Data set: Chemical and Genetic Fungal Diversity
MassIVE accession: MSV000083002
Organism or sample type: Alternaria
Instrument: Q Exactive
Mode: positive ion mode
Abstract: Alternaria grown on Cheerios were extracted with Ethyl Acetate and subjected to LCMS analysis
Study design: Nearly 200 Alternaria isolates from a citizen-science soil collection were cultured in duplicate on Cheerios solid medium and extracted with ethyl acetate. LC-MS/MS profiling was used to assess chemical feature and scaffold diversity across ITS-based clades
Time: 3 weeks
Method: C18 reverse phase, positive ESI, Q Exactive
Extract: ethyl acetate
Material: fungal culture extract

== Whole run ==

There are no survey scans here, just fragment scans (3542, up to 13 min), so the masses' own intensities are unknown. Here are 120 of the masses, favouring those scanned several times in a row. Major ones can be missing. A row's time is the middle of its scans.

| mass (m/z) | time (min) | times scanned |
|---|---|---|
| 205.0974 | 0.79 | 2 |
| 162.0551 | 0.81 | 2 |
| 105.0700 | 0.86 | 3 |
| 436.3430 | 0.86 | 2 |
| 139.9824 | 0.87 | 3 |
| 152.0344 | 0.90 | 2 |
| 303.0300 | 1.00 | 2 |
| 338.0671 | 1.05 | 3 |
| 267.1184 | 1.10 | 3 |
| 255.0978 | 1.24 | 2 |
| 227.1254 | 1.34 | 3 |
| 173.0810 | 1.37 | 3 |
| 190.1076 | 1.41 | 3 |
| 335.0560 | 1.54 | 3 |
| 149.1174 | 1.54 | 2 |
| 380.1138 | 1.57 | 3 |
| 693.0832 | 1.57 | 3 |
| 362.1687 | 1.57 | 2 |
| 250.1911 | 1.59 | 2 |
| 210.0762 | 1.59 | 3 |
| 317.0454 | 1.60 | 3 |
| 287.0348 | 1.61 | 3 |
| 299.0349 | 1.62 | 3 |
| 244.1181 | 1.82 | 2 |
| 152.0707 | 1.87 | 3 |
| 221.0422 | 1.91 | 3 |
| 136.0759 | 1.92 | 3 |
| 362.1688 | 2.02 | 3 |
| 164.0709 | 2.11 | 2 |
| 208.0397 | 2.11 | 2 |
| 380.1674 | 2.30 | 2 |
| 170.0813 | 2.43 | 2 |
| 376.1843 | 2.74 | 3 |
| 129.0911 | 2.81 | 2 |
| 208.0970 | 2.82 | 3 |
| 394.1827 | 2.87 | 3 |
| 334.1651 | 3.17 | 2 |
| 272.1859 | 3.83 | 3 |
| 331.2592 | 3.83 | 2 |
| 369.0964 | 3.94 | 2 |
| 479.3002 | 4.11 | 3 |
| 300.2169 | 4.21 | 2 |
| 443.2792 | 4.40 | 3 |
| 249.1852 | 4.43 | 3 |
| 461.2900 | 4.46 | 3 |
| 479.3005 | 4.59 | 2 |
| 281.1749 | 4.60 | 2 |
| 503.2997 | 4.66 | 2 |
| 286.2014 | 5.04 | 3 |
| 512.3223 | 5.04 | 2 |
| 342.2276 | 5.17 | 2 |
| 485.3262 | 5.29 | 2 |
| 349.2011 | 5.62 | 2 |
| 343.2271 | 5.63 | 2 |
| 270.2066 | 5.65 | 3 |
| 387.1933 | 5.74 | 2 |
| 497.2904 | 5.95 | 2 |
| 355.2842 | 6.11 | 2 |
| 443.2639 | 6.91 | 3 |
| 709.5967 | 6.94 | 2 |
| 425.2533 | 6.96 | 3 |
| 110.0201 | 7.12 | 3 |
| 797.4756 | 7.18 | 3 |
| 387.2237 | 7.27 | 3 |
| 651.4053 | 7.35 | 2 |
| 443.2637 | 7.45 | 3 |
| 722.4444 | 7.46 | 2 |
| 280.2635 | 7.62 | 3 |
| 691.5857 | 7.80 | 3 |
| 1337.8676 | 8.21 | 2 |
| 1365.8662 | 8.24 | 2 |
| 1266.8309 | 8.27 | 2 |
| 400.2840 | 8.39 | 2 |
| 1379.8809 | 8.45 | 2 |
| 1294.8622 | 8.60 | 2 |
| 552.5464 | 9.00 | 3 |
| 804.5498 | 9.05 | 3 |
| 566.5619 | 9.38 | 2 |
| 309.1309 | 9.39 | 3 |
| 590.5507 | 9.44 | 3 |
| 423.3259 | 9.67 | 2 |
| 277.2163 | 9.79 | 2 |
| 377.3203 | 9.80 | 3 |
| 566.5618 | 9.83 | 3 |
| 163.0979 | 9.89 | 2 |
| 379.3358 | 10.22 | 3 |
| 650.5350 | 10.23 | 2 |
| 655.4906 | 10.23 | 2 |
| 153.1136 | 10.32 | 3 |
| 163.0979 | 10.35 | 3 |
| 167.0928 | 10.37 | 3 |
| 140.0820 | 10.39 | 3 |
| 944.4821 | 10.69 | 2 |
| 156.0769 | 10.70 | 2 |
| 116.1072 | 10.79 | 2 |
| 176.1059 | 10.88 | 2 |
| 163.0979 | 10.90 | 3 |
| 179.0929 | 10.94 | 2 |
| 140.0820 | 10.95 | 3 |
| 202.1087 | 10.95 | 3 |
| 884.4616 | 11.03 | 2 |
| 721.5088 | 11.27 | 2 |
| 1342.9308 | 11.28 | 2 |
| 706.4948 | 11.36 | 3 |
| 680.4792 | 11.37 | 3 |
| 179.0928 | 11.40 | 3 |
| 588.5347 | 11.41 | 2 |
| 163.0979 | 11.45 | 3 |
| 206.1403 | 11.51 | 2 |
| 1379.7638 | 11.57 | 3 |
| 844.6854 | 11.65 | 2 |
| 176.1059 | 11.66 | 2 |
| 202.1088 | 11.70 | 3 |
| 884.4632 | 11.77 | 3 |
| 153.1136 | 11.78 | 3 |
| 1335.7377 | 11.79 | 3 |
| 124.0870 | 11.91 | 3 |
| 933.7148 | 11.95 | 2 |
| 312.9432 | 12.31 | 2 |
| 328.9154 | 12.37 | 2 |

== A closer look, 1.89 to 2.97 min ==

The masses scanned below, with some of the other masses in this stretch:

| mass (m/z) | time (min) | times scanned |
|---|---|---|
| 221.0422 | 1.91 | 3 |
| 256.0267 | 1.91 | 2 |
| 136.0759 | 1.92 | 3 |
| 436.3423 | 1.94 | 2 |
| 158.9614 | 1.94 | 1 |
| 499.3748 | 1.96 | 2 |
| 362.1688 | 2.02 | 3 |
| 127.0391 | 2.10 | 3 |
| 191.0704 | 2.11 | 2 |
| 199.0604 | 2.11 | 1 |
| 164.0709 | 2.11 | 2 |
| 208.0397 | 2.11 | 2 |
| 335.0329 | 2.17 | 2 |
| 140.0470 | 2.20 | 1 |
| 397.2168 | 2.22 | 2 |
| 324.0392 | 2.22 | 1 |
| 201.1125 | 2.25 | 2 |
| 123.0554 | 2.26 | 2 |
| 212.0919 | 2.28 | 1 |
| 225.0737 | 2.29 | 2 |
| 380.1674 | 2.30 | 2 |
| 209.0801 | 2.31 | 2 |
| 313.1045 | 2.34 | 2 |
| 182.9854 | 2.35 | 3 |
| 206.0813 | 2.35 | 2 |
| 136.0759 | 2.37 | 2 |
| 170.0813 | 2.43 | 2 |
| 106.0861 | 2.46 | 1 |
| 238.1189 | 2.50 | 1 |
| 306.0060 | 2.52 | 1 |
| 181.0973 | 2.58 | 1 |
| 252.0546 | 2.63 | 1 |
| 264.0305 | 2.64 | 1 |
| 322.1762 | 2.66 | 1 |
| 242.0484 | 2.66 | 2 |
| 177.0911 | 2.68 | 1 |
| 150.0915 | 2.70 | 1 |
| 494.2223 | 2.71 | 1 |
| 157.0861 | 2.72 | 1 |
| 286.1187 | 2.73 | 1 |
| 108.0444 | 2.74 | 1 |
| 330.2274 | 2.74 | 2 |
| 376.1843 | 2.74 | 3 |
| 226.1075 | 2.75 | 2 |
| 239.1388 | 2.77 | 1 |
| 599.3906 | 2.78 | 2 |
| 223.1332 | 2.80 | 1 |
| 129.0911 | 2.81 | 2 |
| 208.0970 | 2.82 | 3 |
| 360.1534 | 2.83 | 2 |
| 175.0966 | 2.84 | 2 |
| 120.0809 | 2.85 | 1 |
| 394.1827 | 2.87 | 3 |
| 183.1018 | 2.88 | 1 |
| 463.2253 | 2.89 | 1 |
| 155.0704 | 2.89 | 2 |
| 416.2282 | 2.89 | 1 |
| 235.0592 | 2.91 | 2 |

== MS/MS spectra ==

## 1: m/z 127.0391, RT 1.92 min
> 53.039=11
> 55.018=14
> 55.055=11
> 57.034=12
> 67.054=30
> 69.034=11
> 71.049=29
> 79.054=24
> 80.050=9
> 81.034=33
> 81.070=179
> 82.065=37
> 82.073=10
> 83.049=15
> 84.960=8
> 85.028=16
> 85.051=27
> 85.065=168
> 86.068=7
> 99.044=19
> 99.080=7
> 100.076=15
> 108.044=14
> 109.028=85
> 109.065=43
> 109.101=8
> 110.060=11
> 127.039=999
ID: Neutral losses: H2O to 109.028, CO to 99.044, CH2O2 to 81.034. Ion formula C6H7O3+; adduct and structure open.

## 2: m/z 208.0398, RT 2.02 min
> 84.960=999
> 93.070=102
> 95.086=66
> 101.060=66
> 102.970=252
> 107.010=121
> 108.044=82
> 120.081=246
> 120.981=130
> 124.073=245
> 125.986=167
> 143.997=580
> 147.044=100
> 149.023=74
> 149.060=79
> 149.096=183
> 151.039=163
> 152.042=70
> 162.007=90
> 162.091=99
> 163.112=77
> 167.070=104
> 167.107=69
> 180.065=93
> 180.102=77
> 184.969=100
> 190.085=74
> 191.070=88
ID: Unknown.

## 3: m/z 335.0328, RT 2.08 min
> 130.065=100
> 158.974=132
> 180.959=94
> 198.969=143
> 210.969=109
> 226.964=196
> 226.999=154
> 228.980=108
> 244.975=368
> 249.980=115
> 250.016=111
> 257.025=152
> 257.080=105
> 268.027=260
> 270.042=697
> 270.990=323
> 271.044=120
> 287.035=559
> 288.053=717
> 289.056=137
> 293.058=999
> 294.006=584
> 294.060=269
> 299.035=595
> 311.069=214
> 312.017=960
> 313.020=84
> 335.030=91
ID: Fragments with one fitting formula: 130.065 C9H8N+.

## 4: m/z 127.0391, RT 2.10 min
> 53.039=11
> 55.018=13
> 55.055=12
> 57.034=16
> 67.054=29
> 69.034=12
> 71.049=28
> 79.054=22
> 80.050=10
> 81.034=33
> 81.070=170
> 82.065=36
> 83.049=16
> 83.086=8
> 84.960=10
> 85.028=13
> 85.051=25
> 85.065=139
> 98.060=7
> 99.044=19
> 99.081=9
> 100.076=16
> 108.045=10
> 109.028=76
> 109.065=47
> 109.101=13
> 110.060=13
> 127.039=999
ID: Neutral losses: H2O to 109.028, CO to 99.044, CH2O2 to 81.034. Ion formula C6H7O3+; adduct and structure open.

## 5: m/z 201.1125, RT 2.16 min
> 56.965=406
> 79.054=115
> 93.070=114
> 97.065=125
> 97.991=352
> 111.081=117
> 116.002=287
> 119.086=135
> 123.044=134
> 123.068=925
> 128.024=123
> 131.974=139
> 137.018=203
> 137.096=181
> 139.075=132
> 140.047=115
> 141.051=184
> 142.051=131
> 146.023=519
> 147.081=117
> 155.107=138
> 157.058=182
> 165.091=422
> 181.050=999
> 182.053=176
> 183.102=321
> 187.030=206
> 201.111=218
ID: Neutral losses: H2O to 183.102, 2 H2O to 165.091, CH2O2 to 155.107, CH2O2 + H2O to 137.096. Ion formula probably C10H17O4+. Much of the strong signal is not assigned to this ion.

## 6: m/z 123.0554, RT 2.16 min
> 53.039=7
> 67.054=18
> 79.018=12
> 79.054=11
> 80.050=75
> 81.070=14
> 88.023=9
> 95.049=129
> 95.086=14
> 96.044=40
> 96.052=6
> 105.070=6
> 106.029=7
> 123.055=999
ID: Neutral losses: HCN to 96.044, HNCO to 80.050. Fragments: 96.044 C5H6NO+, 80.050 C5H6N+, 79.018 C5H3O+, 67.054 C5H7+. Ion formula C6H7N2O+; adduct and structure open.

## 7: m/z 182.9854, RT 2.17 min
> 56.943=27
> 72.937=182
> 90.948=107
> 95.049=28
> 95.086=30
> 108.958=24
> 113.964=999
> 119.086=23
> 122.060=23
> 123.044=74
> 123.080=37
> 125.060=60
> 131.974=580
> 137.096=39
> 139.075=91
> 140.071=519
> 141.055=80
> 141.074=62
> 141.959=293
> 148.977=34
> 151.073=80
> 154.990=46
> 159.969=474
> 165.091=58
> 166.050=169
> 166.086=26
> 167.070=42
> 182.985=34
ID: Reads as inorganic or metal-containing ion.

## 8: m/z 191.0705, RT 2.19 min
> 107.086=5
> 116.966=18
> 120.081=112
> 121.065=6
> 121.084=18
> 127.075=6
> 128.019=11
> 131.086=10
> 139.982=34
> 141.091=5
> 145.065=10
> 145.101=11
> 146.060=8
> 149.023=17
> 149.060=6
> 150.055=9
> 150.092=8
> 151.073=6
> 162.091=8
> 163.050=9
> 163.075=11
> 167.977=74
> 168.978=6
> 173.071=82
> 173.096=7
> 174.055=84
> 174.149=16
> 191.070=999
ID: Neutral losses: C3H6 to 149.023. Fragments with one fitting formula: 131.086 C10H11+, 121.065 C8H9O+.

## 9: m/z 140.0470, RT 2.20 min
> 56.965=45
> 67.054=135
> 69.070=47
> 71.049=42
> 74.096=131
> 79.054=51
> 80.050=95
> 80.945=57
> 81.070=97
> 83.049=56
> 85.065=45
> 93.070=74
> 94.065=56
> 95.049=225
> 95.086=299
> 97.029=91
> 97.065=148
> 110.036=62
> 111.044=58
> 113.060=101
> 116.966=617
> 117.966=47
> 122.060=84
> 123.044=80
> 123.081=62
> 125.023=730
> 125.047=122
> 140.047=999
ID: Fragments with one fitting formula: 125.023 C6H5O3+, 123.044 C7H7O2+, 97.029 C5H5O2+, 95.049 C6H7O+, 67.054 C5H7+.

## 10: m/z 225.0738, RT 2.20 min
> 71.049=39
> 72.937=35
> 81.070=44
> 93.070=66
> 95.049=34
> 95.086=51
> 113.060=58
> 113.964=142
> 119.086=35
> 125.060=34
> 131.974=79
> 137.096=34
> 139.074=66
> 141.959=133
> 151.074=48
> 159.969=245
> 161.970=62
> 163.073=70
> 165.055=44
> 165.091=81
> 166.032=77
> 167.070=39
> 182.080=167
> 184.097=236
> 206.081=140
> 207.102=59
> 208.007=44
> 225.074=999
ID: Neutral losses: C2H2O3 to 151.074, C3H2O3 to 139.074. Ion formula probably C9H14NaO5+. A better scan would help confirm this.

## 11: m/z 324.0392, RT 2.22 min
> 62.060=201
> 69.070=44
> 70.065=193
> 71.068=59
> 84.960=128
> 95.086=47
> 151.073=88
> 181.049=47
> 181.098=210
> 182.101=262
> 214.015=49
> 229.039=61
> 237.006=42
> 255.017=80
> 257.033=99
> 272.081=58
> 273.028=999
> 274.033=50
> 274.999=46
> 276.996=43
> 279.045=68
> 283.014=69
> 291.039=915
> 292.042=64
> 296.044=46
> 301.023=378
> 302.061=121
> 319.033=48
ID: Fragments with one fitting formula: 70.065 C4H8N+, 62.060 C2H8NO+. Often a marker: 70.065 (proline immonium); isomers are possible.

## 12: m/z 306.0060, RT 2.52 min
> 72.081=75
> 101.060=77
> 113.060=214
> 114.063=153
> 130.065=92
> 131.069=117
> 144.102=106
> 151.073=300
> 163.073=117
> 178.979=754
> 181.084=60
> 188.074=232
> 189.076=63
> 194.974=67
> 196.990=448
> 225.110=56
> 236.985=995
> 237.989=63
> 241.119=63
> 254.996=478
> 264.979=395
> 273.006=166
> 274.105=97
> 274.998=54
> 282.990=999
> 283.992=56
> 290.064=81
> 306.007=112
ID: Fragments with one fitting formula: 101.060 C5H9O2+, 72.081 C4H10N+.

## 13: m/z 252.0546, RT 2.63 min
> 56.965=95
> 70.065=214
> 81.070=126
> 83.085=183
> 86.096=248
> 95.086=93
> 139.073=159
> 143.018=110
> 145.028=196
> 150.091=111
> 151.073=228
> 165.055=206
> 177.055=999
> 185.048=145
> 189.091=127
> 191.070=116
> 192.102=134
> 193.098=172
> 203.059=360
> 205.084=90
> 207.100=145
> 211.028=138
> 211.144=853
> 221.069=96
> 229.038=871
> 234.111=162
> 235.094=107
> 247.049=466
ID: Fragments with one fitting formula: 95.086 C7H11+, 86.096 C5H12N+, 83.085 C6H11+, 81.070 C6H9+, 70.065 C4H8N+. Often a marker: 86.096 (leucine or isoleucine immonium), 70.065 (proline immonium); isomers are possible.

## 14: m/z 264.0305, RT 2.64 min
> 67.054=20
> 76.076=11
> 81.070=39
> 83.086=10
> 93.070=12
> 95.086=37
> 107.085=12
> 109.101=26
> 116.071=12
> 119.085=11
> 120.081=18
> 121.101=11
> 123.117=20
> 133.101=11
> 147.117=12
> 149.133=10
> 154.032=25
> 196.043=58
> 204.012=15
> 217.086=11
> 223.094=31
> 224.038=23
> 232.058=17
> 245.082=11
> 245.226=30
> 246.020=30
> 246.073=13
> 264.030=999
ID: C10H11NNaO4S+; most likely C10H11NO4S as [M+Na]+. No structure assigned. Another ion of the same compound would help confirm this.

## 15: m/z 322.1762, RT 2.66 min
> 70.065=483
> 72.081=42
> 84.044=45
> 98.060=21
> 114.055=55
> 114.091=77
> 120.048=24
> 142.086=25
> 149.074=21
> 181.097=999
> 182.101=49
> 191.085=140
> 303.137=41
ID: Ion formula probably C16H24N3O4+.

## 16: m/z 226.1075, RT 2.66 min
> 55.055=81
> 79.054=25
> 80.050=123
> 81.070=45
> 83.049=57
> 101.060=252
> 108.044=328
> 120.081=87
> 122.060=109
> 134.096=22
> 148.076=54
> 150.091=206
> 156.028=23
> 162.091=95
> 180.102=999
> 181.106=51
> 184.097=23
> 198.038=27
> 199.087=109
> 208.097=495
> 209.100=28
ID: C11H16NO4+; most likely C11H15NO4 as [M+H]+. No structure assigned.
Structure candidates for C11H15NO4 [M+H]+, most likely first:
5-[2-formyl-5-(hydroxymethyl)pyrrol-1-yl]pentanoic acid, O=Cc1ccc(CO)n1CCCCC(=O)O (in silico): 0.11
other: 0.89

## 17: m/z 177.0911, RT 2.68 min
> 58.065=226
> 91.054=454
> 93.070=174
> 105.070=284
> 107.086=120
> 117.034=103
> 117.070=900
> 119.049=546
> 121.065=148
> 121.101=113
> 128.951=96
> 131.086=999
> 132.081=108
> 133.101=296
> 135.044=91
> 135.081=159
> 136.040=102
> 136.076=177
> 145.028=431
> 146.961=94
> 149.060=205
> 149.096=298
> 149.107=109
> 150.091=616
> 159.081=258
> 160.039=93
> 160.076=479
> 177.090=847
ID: Assigned product ions: 131.086 C10H11+, 119.049 C8H7O+, 117.070 C9H9+, 91.054 C7H7+. Ion formula C11H13O2+; adduct and structure open.
Structure candidates for C11H12O2 [M+H]+, most likely first:
Allyl phenylacetate, C=CCOC(=O)Cc1ccccc1: 0.10
9-ethenylspiro[4.4]non-7-ene-1,4-dione, C=CC1C=CCC12C(=O)CCC2=O: 0.09
4,8-dimethylbicyclo[3.3.1]nona-3,7-diene-2,6-dione, CC1=CC(=O)C2CC1C(=O)C=C2C: 0.03
other: 0.78

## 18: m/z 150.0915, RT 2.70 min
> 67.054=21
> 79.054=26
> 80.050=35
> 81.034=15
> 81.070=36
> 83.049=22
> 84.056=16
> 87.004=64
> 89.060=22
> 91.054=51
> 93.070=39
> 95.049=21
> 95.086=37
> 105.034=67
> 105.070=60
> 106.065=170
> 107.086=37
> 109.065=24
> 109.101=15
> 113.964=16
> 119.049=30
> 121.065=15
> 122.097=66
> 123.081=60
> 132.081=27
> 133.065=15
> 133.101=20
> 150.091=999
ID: Ion formula C9H12NO+; adduct and structure open.

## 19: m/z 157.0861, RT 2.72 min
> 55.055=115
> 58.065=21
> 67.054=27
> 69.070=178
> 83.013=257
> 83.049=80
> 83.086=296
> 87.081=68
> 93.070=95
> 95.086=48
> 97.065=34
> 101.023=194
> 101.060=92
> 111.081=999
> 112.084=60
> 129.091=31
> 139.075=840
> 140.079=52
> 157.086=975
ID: Fragment formulas: 139.075 C8H11O2+, 111.081 C7H11O+, 83.086 C6H11+. Ion formula C8H13O3+; adduct and structure open.

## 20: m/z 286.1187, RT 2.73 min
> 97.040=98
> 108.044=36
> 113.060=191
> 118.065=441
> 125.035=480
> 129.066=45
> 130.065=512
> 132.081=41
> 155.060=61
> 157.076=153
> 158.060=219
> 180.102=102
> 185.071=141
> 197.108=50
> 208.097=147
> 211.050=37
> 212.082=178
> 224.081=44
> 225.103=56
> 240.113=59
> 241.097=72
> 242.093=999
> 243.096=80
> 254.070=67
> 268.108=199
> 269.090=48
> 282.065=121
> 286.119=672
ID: C15H16N3O3+; most likely C15H15N3O3 as [M+H]+. No structure assigned.
Structure candidates, most likely first:
CC(O)C1NC(=O)C(=Cc2c[nH]c3ccccc23)NC1=O as [M+H]+ (in silico): 0.11
CC(O)C1NC(=O)C2CC3(O)c4ccccc4NC3N2C1=O as [M+H-H2O]+: 0.05
3-(3-hydroxypropylamino)-4-(1H-indol-3-yl)pyrrole-2,5-dione, O=C1NC(=O)C(c2c[nH]c3ccccc23)=C1NCCCO as [M+H]+: 0.04
other: 0.80

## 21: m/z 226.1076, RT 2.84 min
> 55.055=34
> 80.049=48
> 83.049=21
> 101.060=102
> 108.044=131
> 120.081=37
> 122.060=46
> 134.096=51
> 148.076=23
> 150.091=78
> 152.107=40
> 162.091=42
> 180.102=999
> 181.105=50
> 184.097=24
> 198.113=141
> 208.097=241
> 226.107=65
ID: Ion formula C11H16NO4+; adduct and structure open.

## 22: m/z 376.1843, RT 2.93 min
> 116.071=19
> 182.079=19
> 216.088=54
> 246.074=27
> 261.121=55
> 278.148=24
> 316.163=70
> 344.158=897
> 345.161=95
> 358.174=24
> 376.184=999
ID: Neutral losses: CH4O to 344.158. Fragments: 344.158 C16H23N3NaO4+, 316.163 C15H23N3NaO3+, 261.121 C12H18N2NaO3+. Ion formula probably C17H27N3NaO5+.

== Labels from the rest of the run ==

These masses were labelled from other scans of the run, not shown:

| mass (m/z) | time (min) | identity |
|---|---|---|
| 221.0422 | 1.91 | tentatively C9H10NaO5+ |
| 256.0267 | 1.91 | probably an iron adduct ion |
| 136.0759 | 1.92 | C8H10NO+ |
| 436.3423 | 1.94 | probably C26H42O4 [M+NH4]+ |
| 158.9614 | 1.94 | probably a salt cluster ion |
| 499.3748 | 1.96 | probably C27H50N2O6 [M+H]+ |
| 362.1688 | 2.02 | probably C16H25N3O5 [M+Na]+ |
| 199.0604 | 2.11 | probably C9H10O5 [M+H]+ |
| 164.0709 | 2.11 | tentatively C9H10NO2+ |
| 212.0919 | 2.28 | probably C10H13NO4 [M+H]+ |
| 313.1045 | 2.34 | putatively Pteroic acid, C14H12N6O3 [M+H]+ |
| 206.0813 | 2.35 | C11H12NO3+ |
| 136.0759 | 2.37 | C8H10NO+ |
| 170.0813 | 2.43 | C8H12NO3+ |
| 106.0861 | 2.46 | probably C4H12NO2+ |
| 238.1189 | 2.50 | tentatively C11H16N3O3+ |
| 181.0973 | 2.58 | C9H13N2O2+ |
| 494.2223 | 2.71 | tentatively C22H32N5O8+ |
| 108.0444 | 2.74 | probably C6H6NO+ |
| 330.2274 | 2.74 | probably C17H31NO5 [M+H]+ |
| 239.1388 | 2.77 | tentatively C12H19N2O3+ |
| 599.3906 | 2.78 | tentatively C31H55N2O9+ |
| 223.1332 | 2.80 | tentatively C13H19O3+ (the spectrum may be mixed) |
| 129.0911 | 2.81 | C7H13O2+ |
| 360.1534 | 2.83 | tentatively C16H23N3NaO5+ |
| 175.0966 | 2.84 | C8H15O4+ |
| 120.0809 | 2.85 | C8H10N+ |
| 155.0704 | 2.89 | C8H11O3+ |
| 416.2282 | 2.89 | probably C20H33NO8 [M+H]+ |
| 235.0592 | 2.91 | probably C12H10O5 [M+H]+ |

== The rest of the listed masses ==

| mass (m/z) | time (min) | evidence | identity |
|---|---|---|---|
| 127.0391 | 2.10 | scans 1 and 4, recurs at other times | probably C6H7O3+ (perhaps background, or a peak's tail) |
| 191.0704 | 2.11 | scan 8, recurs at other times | unknown (perhaps background, or a peak's tail) |
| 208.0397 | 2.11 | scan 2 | unknown |
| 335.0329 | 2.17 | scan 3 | unknown |
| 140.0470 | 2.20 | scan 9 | unknown |
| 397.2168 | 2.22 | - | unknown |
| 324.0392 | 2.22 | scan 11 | unknown |
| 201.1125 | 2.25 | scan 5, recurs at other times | tentatively C10H17O4+ (the spectrum may be mixed) (perhaps background, or a peak's tail) |
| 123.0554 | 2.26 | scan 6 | probably C6H7N2O+ |
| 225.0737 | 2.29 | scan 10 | tentatively C9H14NaO5+ |
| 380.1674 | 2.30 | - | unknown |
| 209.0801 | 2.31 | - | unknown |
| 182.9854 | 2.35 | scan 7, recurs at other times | probably an inorganic or metal-containing ion (perhaps background, or a peak's tail) |
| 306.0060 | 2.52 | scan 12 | unknown |
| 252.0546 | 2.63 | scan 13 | unknown |
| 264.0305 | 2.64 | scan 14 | probably C10H11NO4S [M+Na]+ |
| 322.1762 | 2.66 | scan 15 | tentatively C16H24N3O4+ |
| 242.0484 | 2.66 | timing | probably [M+H]+ of the molecule that gives 264.0305 (C10H11NO4S) |
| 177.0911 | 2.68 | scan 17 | C11H13O2+ |
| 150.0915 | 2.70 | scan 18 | C9H12NO+ |
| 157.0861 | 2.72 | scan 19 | C8H13O3+ |
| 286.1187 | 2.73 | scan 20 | probably C15H15N3O3 [M+H]+ |
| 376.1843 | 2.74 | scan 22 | tentatively C17H27N3NaO5+ |
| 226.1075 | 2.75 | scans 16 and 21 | probably C11H15NO4 [M+H]+ |
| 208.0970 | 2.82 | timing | probably [M+H-H2O]+ of the molecule that gives 226.1075 (C11H15NO4) |
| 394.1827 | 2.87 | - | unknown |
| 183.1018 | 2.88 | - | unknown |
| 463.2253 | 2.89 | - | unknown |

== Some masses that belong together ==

- At 2.64 min, 2 masses probably come from one molecule, C10H11NO4S: 264.0305 [M+Na]+ and 242.0484 [M+H]+.
- At 2.75 min, 2 masses probably come from one molecule, C11H15NO4: 226.1075 [M+H]+ and 208.0970 [M+H-H2O]+.